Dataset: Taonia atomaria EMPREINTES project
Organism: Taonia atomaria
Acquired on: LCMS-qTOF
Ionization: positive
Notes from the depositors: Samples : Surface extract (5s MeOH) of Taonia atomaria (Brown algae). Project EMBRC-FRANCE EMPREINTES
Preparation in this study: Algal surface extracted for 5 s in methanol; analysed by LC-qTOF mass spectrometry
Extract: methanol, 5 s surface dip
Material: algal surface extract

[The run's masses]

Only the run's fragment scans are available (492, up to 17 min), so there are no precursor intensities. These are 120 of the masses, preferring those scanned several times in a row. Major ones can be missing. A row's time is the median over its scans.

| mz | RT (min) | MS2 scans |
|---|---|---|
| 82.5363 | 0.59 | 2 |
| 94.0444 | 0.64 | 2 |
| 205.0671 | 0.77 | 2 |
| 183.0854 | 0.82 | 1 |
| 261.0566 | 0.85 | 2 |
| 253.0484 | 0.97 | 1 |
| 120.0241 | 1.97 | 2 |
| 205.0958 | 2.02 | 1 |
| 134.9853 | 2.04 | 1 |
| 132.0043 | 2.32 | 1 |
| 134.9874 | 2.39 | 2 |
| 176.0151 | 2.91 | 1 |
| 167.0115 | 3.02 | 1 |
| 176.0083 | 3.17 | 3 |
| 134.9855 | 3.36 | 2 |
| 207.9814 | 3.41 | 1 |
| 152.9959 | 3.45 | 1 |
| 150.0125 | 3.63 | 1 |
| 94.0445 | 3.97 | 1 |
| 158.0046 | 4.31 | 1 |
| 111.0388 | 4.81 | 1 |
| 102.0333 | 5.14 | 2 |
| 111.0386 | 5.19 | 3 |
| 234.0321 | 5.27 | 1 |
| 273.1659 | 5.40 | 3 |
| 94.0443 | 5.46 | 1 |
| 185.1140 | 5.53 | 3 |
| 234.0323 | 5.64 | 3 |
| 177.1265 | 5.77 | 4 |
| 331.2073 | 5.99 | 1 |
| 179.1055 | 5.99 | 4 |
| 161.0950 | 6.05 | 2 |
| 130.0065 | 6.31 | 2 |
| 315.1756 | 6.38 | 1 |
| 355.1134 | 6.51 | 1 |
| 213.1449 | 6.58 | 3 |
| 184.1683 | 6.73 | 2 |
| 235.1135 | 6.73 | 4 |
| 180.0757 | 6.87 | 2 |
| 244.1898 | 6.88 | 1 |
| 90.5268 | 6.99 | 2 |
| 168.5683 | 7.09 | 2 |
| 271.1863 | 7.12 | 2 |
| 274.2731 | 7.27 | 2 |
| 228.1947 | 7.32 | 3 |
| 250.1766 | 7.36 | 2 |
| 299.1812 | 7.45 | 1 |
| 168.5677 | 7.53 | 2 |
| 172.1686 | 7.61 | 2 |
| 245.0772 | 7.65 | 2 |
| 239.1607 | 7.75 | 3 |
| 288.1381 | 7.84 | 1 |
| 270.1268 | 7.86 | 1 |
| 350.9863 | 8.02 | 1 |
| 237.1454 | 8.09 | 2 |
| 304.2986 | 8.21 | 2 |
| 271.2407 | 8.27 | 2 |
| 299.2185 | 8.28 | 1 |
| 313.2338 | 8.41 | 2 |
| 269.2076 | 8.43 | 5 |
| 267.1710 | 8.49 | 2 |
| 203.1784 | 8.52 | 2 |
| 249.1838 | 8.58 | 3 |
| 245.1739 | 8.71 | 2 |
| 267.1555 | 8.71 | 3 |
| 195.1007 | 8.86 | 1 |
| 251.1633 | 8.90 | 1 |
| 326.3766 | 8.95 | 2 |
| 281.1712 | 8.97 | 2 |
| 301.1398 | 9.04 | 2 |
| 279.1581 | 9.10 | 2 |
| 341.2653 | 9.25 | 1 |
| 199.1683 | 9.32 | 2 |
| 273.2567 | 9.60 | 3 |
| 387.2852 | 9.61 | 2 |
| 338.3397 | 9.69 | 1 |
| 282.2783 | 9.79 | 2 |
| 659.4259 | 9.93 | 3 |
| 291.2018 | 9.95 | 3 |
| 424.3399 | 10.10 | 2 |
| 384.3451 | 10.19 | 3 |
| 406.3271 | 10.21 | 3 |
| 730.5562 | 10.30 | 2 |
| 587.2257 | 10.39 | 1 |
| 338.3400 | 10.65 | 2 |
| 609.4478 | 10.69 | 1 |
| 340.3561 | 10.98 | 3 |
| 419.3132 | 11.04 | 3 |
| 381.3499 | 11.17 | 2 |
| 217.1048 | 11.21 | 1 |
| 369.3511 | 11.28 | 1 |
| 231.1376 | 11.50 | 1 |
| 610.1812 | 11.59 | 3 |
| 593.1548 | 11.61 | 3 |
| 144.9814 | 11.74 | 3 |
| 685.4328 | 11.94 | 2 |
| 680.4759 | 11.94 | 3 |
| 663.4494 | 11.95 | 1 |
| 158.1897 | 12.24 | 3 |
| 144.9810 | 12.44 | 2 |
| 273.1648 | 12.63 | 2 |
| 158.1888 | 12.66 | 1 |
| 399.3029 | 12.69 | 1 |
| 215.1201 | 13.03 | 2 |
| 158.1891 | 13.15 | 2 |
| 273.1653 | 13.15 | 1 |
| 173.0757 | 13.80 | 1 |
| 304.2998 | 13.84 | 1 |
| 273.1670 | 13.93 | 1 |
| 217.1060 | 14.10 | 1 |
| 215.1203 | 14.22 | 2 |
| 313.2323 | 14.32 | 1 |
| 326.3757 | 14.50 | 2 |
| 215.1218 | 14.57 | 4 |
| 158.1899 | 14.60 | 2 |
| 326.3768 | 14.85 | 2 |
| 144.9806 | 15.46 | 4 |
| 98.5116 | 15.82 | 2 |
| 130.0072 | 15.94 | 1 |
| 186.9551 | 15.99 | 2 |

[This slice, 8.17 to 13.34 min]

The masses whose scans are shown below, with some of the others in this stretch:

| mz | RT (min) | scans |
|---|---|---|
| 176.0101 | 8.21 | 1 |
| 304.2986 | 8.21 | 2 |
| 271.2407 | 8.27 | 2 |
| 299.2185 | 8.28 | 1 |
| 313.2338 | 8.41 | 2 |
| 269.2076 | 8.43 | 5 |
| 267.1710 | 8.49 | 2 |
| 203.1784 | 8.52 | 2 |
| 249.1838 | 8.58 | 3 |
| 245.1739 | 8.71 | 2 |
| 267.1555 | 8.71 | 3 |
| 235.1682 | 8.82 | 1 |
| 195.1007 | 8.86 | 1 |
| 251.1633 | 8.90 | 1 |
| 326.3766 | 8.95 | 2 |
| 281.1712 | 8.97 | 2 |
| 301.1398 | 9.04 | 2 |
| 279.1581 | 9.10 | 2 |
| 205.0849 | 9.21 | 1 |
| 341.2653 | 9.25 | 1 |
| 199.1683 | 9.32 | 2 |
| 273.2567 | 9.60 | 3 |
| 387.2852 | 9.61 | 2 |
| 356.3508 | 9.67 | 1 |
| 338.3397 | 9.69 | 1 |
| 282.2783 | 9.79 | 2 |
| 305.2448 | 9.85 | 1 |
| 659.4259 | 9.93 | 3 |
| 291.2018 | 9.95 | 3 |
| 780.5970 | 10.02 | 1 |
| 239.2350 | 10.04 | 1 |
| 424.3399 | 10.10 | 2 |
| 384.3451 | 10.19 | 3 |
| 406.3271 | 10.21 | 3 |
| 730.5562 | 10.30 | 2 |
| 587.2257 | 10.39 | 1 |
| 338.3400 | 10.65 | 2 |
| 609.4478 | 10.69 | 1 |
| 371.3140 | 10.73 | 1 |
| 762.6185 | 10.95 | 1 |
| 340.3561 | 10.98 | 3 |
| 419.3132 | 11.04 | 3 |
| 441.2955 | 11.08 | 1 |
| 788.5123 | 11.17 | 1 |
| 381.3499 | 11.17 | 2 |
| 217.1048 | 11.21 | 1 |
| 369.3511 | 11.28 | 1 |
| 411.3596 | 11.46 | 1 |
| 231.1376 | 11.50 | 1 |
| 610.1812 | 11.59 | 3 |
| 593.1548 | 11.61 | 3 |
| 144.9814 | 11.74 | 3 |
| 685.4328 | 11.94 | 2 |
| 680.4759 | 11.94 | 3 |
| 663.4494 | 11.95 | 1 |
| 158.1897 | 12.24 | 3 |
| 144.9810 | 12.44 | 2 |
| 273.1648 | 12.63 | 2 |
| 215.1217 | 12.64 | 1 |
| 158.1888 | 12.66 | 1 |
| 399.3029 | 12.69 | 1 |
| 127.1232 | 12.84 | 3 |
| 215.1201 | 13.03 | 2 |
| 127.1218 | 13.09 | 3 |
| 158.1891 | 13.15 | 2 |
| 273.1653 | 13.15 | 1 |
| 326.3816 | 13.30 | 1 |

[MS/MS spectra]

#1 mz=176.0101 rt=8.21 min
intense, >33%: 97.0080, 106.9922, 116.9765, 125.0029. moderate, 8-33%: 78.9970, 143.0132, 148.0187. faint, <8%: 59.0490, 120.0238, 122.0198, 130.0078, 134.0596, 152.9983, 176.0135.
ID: Fragments with one fitting formula: 59.0490 C3H7O+. Candidate ion formulas, none certain: C4H6N3O3S+, score 0.47; C5H7NO4P+, score 0.09.

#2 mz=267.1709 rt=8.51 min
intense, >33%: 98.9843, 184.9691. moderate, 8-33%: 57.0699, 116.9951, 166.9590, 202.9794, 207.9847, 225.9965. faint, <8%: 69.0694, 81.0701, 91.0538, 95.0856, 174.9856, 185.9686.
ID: C12H28O4P+; most likely C12H27O4P as [M+H]+. No structure assigned. Likely class: Organic phosphoric acids and derivatives.
Fragment ions: m/z 57.0699 C4H9+ | m/z 81.0701 C6H9+ | m/z 91.0538 C7H7+ | m/z 95.0856 C7H11+ | m/z 98.9843 H4O4P+

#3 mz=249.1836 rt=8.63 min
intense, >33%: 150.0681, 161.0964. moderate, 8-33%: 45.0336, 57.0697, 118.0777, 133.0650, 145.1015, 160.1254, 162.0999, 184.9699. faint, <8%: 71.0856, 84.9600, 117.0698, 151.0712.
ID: C16H25O2+; most likely C16H24O2 as [M+H]+. No structure assigned.
Fragment ions: m/z 45.0336 C2H5O+ | m/z 57.0697 C4H9+ | m/z 71.0856 C5H11+ | m/z 117.0698 C9H9+ | m/z 133.0650 C9H9O+ | m/z 145.1015 C11H13+ | m/z 161.0964 C11H13O+ loss of C5H12O

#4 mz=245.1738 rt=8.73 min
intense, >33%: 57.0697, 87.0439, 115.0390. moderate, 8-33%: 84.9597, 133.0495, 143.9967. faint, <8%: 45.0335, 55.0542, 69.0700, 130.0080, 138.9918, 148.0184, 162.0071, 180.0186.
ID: C13H25O4+; most likely C13H24O4 as [M+H]+. No structure assigned.
Fragment ions: m/z 45.0335 C2H5O+ | m/z 55.0542 C4H7+ | m/z 57.0697 C4H9+ | m/z 69.0700 C5H9+ | m/z 87.0439 C4H7O2+ | m/z 115.0390 C5H7O3+ | m/z 133.0495 C5H9O4+

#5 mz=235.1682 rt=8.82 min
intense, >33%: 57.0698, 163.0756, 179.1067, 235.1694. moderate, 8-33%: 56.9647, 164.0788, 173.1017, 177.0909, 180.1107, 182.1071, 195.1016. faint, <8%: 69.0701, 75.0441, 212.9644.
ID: C15H23O2+; most likely C15H22O2 as [M+H]+. No structure assigned.
Ranked candidates for C15H22O2 [M+H]+: 3,5-Ditert-butyl-4-hydroxybenzaldehyde, CC(C)(C)c1cc(C=O)cc(C(C)(C)C)c1O, p=14% | 3,5-Di-tert-butylsalicylaldehyde, CC(C)(C)c1cc(C=O)c(O)c(C(C)(C)C)c1, p=11% | 3,5-Di-tert-butylbenzoic acid, CC(C)(C)c1cc(C(=O)O)cc(C(C)(C)C)c1, p=8% | not listed, p=67%
Fragment ions: m/z 57.0698 C4H9+ | m/z 69.0701 C5H9+ | m/z 75.0441 C3H7O2+ | m/z 163.0756 C10H11O2+ loss of C5H12 | m/z 177.0909 C11H13O2+ loss of C4H10 | m/z 179.1067 C11H15O2+ loss of C4H8 | m/z 235.1694 C15H23O2+ (precursor)

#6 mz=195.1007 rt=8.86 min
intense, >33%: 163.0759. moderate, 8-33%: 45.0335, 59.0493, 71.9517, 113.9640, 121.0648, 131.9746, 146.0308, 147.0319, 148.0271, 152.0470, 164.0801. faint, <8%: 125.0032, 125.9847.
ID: C11H15O3+; most likely C11H14O3 as [M+H]+. No structure assigned.
Fragment ions: m/z 45.0335 C2H5O+ | m/z 59.0493 C3H7O+ | m/z 121.0648 C8H9O+ loss of C3H6O2 | m/z 163.0759 C10H11O2+ loss of CH4O

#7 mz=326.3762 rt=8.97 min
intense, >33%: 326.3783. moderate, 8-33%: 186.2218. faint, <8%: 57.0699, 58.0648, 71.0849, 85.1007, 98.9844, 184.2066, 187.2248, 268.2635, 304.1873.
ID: Didecyl-dimethylammonium, CCCCCCCCCC[N+](C)(C)CCCCCCCCCC or a close isomer (C22H48N, [M]+). Likely class: Organonitrogen compounds.
Fragment ions: m/z 57.0699 C4H9+ | m/z 58.0648 C3H8N+ | m/z 71.0849 C5H11+ | m/z 85.1007 C6H13+ | m/z 184.2066 C12H26N+ | m/z 186.2218 C12H28N+ | m/z 326.3783 C22H48N+ (precursor)

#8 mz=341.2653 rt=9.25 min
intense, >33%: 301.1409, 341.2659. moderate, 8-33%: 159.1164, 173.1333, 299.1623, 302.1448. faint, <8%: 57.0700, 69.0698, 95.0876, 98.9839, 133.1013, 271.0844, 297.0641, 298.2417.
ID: Fragments with one fitting formula: 57.0700 C4H9+.

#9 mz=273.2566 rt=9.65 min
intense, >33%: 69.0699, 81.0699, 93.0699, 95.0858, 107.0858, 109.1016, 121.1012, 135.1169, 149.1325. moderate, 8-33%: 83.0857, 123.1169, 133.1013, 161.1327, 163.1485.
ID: The ion is C20H33+.
Fragment ions: m/z 69.0699 C5H9+ | m/z 81.0699 C6H9+ | m/z 83.0857 C6H11+ | m/z 93.0699 C7H9+ | m/z 95.0858 C7H11+ | m/z 107.0858 C8H11+ | m/z 109.1016 C8H13+ | m/z 121.1012 C9H13+ | m/z 123.1169 C9H15+ | m/z 133.1013 C10H13+ | m/z 135.1169 C10H15+ | m/z 149.1325 C11H17+ | m/z 161.1327 C12H17+ | m/z 163.1485 C12H19+

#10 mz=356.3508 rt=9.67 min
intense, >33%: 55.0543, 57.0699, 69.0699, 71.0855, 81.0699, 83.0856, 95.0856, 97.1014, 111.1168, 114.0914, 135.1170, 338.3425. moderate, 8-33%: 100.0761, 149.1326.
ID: C22H46NO2+; most likely C22H45NO2 as [M+H]+. No structure assigned.
Fragment ions: m/z 55.0543 C4H7+ | m/z 57.0699 C4H9+ | m/z 69.0699 C5H9+ | m/z 71.0855 C5H11+ | m/z 81.0699 C6H9+ | m/z 83.0856 C6H11+ | m/z 95.0856 C7H11+ | m/z 97.1014 C7H13+ | m/z 100.0761 C5H10NO+ | m/z 111.1168 C8H15+ | m/z 114.0914 C6H12NO+ | m/z 135.1170 C10H15+ | m/z 149.1326 C11H17+ | m/z 338.3425 C22H44NO+ loss of H2O

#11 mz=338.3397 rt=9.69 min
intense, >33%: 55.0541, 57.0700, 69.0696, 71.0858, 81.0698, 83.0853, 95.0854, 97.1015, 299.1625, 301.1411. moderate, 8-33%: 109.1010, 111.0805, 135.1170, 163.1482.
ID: Appears at about the same time as scan 10, and the two masses fit one molecule, C22H45NO2, as [M+H]+ there and [M+H-H2O]+ here. That would make the ion C22H44NO+.
Fragment ions: m/z 55.0541 C4H7+ | m/z 57.0700 C4H9+ | m/z 69.0696 C5H9+ | m/z 71.0858 C5H11+ | m/z 81.0698 C6H9+ | m/z 83.0853 C6H11+ | m/z 95.0854 C7H11+ | m/z 97.1015 C7H13+ | m/z 109.1010 C8H13+ | m/z 111.0805 C7H11O+ | m/z 135.1170 C10H15+ | m/z 163.1482 C12H19+

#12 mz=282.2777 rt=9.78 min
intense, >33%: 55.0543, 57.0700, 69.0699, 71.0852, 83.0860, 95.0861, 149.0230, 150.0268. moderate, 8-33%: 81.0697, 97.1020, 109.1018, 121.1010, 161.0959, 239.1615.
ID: The ion is C18H36NO+.
Fragment ions: m/z 55.0543 C4H7+ | m/z 57.0700 C4H9+ | m/z 69.0699 C5H9+ | m/z 71.0852 C5H11+ | m/z 81.0697 C6H9+ | m/z 83.0860 C6H11+ | m/z 95.0861 C7H11+ | m/z 97.1020 C7H13+ | m/z 109.1018 C8H13+ | m/z 121.1010 C9H13+

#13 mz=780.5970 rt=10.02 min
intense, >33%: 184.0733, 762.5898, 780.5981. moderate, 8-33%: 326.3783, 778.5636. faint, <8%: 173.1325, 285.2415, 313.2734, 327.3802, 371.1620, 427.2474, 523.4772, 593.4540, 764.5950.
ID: Best ion formula, uncertain: C44H83N3O6P+.
Fragment ions: m/z 313.2734 C19H37O3+ | m/z 326.3783 C22H48N+ | m/z 762.5898 C44H81N3O5P+ loss of H2O | m/z 780.5981 C44H83N3O6P+ (precursor)

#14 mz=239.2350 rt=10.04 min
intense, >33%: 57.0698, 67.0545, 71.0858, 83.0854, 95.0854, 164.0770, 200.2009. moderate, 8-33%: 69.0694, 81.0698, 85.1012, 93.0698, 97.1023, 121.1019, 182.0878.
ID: The ion is C16H31O+.
Fragment ions: m/z 57.0698 C4H9+ | m/z 67.0545 C5H7+ | m/z 69.0694 C5H9+ | m/z 71.0858 C5H11+ | m/z 81.0698 C6H9+ | m/z 83.0854 C6H11+ | m/z 85.1012 C6H13+ | m/z 93.0698 C7H9+ | m/z 95.0854 C7H11+ | m/z 97.1023 C7H13+ | m/z 121.1019 C9H13+

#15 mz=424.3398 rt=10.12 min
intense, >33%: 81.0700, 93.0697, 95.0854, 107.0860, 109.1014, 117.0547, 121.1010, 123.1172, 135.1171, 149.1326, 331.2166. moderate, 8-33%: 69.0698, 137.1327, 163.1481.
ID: C25H46NO4+; most likely C25H42O4 as [M+NH4]+. No structure assigned. Likely class: Prenol lipids.
Fragment ions: m/z 69.0698 C5H9+ | m/z 81.0700 C6H9+ | m/z 93.0697 C7H9+ | m/z 95.0854 C7H11+ | m/z 107.0860 C8H11+ | m/z 109.1014 C8H13+ | m/z 117.0547 C5H9O3+ | m/z 121.1010 C9H13+ | m/z 123.1172 C9H15+ | m/z 135.1171 C10H15+ | m/z 137.1327 C10H17+ | m/z 149.1326 C11H17+ | m/z 163.1481 C12H19+

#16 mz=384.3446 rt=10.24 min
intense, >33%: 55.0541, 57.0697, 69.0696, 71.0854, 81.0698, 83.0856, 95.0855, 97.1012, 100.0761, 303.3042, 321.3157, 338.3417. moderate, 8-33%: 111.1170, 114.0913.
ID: C23H46NO3+; most likely C23H45NO3 as [M+H]+. No structure assigned.
Fragment ions: m/z 55.0541 C4H7+ | m/z 57.0697 C4H9+ | m/z 69.0696 C5H9+ | m/z 71.0854 C5H11+ | m/z 81.0698 C6H9+ | m/z 83.0856 C6H11+ | m/z 95.0855 C7H11+ | m/z 97.1012 C7H13+ | m/z 100.0761 C5H10NO+ | m/z 111.1170 C8H15+ | m/z 114.0913 C6H12NO+ | m/z 303.3042 C22H39+ | m/z 321.3157 C22H41O+ loss of CH5NO2 | m/z 338.3417 C22H44NO+ loss of CH2O2

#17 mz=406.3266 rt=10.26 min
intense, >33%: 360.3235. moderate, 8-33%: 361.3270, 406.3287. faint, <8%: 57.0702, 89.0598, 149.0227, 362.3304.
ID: Appears at about the same time as scan 16, and together they fit one molecule, C23H45NO3, as [M+H]+ there and [M+Na]+ here. So this ion is probably C23H45NNaO3+.
Fragment ions: m/z 360.3235 C22H43NNaO+ loss of CH2O2 | m/z 406.3287 C23H45NNaO3+ (precursor)

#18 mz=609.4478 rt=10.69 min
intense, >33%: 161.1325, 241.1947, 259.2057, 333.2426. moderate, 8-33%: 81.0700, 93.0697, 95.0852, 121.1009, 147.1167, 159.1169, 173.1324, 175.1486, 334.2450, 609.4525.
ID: Best ion formula, uncertain: C39H61O5+.
Fragment ions: m/z 81.0700 C6H9+ | m/z 93.0697 C7H9+ | m/z 95.0852 C7H11+ | m/z 121.1009 C9H13+ | m/z 147.1167 C11H15+ | m/z 159.1169 C12H15+ | m/z 161.1325 C12H17+ | m/z 173.1324 C13H17+ | m/z 175.1486 C13H19+ | m/z 241.1947 C18H25+ | m/z 259.2057 C18H27O+ | m/z 333.2426 C21H33O3+ | m/z 609.4525 C39H61O5+ (precursor)

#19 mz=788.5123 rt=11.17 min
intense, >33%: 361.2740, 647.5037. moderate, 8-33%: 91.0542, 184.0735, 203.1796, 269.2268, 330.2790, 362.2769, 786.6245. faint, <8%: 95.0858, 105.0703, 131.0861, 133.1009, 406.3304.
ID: Fragments with one fitting formula: 133.1009 C10H13+, 131.0861 C10H11+, 105.0703 C8H9+, 95.0858 C7H11+, 91.0542 C7H7+.

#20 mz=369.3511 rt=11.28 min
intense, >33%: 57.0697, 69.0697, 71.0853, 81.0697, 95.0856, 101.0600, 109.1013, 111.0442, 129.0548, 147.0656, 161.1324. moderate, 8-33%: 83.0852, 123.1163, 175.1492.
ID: Best ion formula, uncertain: C27H45+.
Fragment ions: m/z 57.0697 C4H9+ | m/z 69.0697 C5H9+ | m/z 71.0853 C5H11+ | m/z 81.0697 C6H9+ | m/z 83.0852 C6H11+ | m/z 95.0856 C7H11+ | m/z 109.1013 C8H13+ | m/z 123.1163 C9H15+ | m/z 161.1324 C12H17+ | m/z 175.1492 C13H19+

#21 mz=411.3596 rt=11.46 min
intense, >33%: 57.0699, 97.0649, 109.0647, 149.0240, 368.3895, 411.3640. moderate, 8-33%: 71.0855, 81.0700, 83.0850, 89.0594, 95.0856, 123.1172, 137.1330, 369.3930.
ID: C29H47O+; most likely C29H46O as [M+H]+. No structure assigned. A better scan would help confirm this.
Ranked candidates for C29H46O [M+H]+: Stigmasta-4,22-dien-3-one, CCC(C=CC(C)C1CCC2C3CCC4=CC(=O)CCC4(C)C3CCC12C)C(C)C, p=18% | CCC(=CCC(C)C)C(C)C1CCC2C3CCC4=CC(=O)CCC4(C)C3CCC12C, p=5% | CC(C)=C(C)CCC(C)C1CCC2C3C(C)CC4=CC(=O)CCC4(C)C3CCC12C, p=3% | CC=C(CCC(C)C1CCC2C3CCC4=CC(=O)CCC4(C)C3CCC12C)C(C)C, p=3% | not listed, p=71%
Fragment ions: m/z 57.0699 C4H9+ | m/z 71.0855 C5H11+ | m/z 81.0700 C6H9+ | m/z 83.0850 C6H11+ | m/z 95.0856 C7H11+ | m/z 97.0649 C6H9O+ | m/z 109.0647 C7H9O+ | m/z 123.1172 C9H15+ | m/z 137.1330 C10H17+ | m/z 411.3640 C29H47O+ (precursor)

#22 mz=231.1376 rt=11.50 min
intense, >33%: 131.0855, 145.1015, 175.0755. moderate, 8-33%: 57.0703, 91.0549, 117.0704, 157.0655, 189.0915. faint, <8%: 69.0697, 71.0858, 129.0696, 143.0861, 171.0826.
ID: The ion is C15H19O2+.
Fragment ions: m/z 57.0703 C4H9+ | m/z 91.0549 C7H7+ | m/z 117.0704 C9H9+ | m/z 129.0696 C10H9+ | m/z 131.0855 C10H11+ | m/z 145.1015 C11H13+ loss of C4H6O2 | m/z 157.0655 C11H9O+ loss of C4H10O | m/z 175.0755 C11H11O2+ loss of C4H8 | m/z 189.0915 C12H13O2+ loss of C3H6

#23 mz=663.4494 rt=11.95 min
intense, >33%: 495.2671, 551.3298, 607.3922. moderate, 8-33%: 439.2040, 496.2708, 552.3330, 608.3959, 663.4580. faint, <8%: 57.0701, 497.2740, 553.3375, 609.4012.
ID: [M+H]+, C42H63O4P, c1cc(C(C)(C)C)cc(C(C)(C)C)c1OP(=O)(Oc1ccc(C(C)(C)C)cc1C(C)(C)C)Oc1ccc(C(C)(C)C)cc1C(C)(C)C, Tris(2,4-di-tert-butylphenyl)phosphate [level 2] A positional isomer or stereoisomer could give the same spectrum. Compound class: Organic acids and derivatives / Organic phosphoric acids and derivatives.
Fragment ions: m/z 439.2040 C26H32O4P+ | m/z 495.2671 C30H40O4P+ | m/z 551.3298 C34H48O4P+ | m/z 607.3922 C38H56O4P+ loss of C4H8 | m/z 663.4580 C42H64O4P+ (precursor)

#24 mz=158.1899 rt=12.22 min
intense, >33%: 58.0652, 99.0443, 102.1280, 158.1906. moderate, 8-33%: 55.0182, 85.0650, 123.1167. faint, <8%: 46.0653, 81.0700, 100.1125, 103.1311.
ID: The ion is C10H24N+. Likely class: Organonitrogen compounds.
Fragment ions: m/z 46.0653 C2H8N+ | m/z 58.0652 C3H8N+ | m/z 100.1125 C6H14N+ loss of C4H10 | m/z 102.1280 C6H16N+ loss of C4H8 | m/z 158.1906 C10H24N+ (precursor)

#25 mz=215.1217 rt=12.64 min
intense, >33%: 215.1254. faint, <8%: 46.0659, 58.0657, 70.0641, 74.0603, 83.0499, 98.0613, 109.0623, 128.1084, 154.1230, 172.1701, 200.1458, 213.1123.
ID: Fragments with one fitting formula: 98.0613 C5H8NO+, 83.0499 C5H7O+, 74.0603 C3H8NO+, 70.0641 C4H8N+, 58.0657 C3H8N+, 46.0659 C2H8N+.

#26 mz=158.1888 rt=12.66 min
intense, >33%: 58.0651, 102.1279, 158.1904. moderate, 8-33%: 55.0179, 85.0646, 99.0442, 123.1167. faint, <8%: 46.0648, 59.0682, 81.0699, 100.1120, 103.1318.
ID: The ion is C10H24N+. Likely class: Organonitrogen compounds.
Fragment ions: m/z 46.0648 C2H8N+ | m/z 58.0651 C3H8N+ | m/z 100.1120 C6H14N+ loss of C4H10 | m/z 102.1279 C6H16N+ loss of C4H8 | m/z 158.1904 C10H24N+ (precursor)

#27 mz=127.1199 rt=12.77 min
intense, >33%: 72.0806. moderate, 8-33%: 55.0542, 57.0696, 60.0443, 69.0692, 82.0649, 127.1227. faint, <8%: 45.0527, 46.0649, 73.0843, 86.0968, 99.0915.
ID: C7H15N2+; most likely C7H14N2 as [M+H]+. No structure assigned.
Fragment ions: m/z 46.0649 C2H8N+ loss of C5H7N | m/z 55.0542 C4H7+ loss of C3H8N2 | m/z 57.0696 C4H9+ loss of C3H6N2 | m/z 69.0692 C5H9+ loss of C2H6N2 | m/z 72.0806 C4H10N+ loss of C3H5N | m/z 82.0649 C5H8N+ loss of C2H7N | m/z 86.0968 C5H12N+ loss of C2H3N | m/z 99.0915 C5H11N2+ loss of C2H4 | m/z 127.1227 C7H15N2+ (precursor)

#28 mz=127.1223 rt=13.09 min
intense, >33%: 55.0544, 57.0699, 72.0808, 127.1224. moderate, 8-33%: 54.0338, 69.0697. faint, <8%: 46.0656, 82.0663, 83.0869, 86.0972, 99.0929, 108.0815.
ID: C7H15N2+; most likely C7H14N2 as [M+H]+. No structure assigned.
Ranked candidates for C7H14N2 [M+H]+: N'-butyl-N-ethylmethanediimine, CCCCN=C=NCC, p=6% | CCN=C=NCC(C)C (in silico), p=6% | N-butan-2-ylidene-N'-ethylmethanimidamide, CCN=CN=C(C)CC, p=3% | N'-tert-butyl-N-ethylmethanediimine, CCN=C=NC(C)(C)C, p=3% | not listed, p=82%
Fragment ions: m/z 46.0656 C2H8N+ loss of C5H7N | m/z 54.0338 C3H4N+ loss of C4H11N | m/z 55.0544 C4H7+ loss of C3H8N2 | m/z 57.0699 C4H9+ loss of C3H6N2 | m/z 69.0697 C5H9+ loss of C2H6N2 | m/z 72.0808 C4H10N+ loss of C3H5N | m/z 82.0663 C5H8N+ loss of C2H7N | m/z 83.0869 C6H11+ loss of CH4N2 | m/z 86.0972 C5H12N+ loss of C2H3N | m/z 127.1224 C7H15N2+ (precursor)

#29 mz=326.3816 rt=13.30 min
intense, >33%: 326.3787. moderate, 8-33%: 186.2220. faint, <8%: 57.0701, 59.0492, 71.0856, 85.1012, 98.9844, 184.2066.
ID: Fragments with one fitting formula: 85.1012 C6H13+, 71.0856 C5H11+, 59.0492 C3H7O+, 57.0701 C4H9+.

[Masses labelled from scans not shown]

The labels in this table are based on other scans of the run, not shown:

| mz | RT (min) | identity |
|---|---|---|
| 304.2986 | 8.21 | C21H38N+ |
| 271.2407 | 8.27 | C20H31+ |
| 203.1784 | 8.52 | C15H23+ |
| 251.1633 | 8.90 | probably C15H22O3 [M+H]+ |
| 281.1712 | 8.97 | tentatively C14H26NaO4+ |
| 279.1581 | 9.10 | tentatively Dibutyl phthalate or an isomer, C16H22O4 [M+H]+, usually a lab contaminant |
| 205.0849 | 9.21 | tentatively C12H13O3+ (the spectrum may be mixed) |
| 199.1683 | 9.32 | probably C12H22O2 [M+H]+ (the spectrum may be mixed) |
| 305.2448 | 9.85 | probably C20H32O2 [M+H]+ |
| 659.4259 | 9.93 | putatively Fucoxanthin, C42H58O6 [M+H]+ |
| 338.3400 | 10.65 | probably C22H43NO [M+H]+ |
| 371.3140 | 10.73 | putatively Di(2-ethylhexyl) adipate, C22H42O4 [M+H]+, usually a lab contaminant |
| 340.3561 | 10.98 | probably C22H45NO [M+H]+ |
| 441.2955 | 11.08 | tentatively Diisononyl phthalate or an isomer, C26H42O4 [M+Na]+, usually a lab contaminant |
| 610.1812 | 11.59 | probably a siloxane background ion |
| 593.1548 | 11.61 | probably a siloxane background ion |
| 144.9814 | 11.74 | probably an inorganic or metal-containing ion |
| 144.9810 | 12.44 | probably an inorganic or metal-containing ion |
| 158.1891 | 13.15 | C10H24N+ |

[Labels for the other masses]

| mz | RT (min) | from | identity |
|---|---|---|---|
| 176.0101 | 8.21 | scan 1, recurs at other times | no label (perhaps background, or a peak's tail) |
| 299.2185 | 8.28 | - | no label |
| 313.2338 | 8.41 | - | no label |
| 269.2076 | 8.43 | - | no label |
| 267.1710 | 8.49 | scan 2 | probably C12H27O4P [M+H]+ |
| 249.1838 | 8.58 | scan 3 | probably C16H24O2 [M+H]+ |
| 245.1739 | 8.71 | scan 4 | probably C13H24O4 [M+H]+ |
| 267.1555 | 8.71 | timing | probably [M+Na]+ of the molecule that gives 245.1739 (C13H24O4) |
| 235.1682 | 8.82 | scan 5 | probably C15H22O2 [M+H]+ |
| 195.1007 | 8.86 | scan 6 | probably C11H14O3 [M+H]+ |
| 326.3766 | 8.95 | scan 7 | Didecyl-dimethylammonium or an isomer, C22H48N [M]+, usually a lab contaminant |
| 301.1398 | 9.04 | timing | probably [M+Na]+ of the molecule that gives 279.1581 (tentatively Dibutyl phthalate or an isomer), usually a lab contaminant |
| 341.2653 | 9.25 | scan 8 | no label |
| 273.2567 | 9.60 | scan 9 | C20H33+ |
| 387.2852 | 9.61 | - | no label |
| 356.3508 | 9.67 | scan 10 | probably C22H45NO2 [M+H]+ |
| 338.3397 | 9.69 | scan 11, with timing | probably [M+H-H2O]+ of the molecule that gives 356.3508 (C22H45NO2) |
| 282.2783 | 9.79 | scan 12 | C18H36NO+ |
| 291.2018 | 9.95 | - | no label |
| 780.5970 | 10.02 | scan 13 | tentatively C44H83N3O6P+ |
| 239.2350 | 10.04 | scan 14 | C16H31O+ |
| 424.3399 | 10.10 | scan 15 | probably C25H42O4 [M+NH4]+ |
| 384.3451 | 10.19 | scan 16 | probably C23H45NO3 [M+H]+ |
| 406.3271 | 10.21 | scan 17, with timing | probably [M+Na]+ of the molecule that gives 384.3451 (C23H45NO3) |
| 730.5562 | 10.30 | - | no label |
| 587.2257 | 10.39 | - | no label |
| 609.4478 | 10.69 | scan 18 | tentatively C39H61O5+ |
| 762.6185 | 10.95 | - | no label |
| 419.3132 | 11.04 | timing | probably [M+H]+ of the molecule that gives 441.2955 (tentatively Diisononyl phthalate or an isomer), usually a lab contaminant |
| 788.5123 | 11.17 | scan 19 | no label |
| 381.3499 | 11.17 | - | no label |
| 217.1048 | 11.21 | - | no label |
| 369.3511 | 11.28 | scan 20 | tentatively C27H45+ |
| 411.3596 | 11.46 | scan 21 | probably C29H46O [M+H]+ |
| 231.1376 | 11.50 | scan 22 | C15H19O2+ |
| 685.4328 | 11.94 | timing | probably [M+Na]+ of the molecule that gives 663.4494 (putatively Tris(2,4-di-tert-butylphenyl)phosphate), usually a lab contaminant |
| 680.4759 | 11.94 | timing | probably [M+NH4]+ of the molecule that gives 663.4494 (putatively Tris(2,4-di-tert-butylphenyl)phosphate), usually a lab contaminant |
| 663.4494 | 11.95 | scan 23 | putatively Tris(2,4-di-tert-butylphenyl)phosphate, C42H63O4P [M+H]+, usually a lab contaminant |
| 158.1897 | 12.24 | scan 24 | C10H24N+ |
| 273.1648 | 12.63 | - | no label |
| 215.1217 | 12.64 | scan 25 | no label |
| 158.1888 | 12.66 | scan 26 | C10H24N+ |
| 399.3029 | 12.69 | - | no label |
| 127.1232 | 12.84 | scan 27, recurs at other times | probably C7H14N2 [M+H]+ (perhaps background, or a peak's tail) |
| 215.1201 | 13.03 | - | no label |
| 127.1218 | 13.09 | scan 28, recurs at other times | probably C7H14N2 [M+H]+ (perhaps background, or a peak's tail) |
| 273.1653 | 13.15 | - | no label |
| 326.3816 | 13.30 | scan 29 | no label |

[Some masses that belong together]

- At 8.71 min, 2 masses probably come from one molecule, C13H24O4: 245.1739 [M+H]+ and 267.1555 [M+Na]+.
- At 9.10 min, 2 masses probably come from one molecule, tentatively Dibutyl phthalate or an isomer (C16H22O4), usually a lab contaminant: 279.1581 [M+H]+ and 301.1398 [M+Na]+.
- At 9.67 min, 2 masses probably come from one molecule, C22H45NO2: 356.3508 [M+H]+ and 338.3397 [M+H-H2O]+.
- At 10.19 min, 2 masses probably come from one molecule, C23H45NO3: 384.3451 [M+H]+ and 406.3271 [M+Na]+.
- At 11.08 min, 2 masses probably come from one molecule, tentatively Diisononyl phthalate or an isomer (C26H42O4), usually a lab contaminant: 441.2955 [M+Na]+ and 419.3132 [M+H]+.
- At 11.95 min, 3 masses probably come from one molecule, putatively Tris(2,4-di-tert-butylphenyl)phosphate (C42H63O4P), usually a lab contaminant: 663.4494 [M+H]+, 685.4328 [M+Na]+ and 680.4759 [M+NH4]+.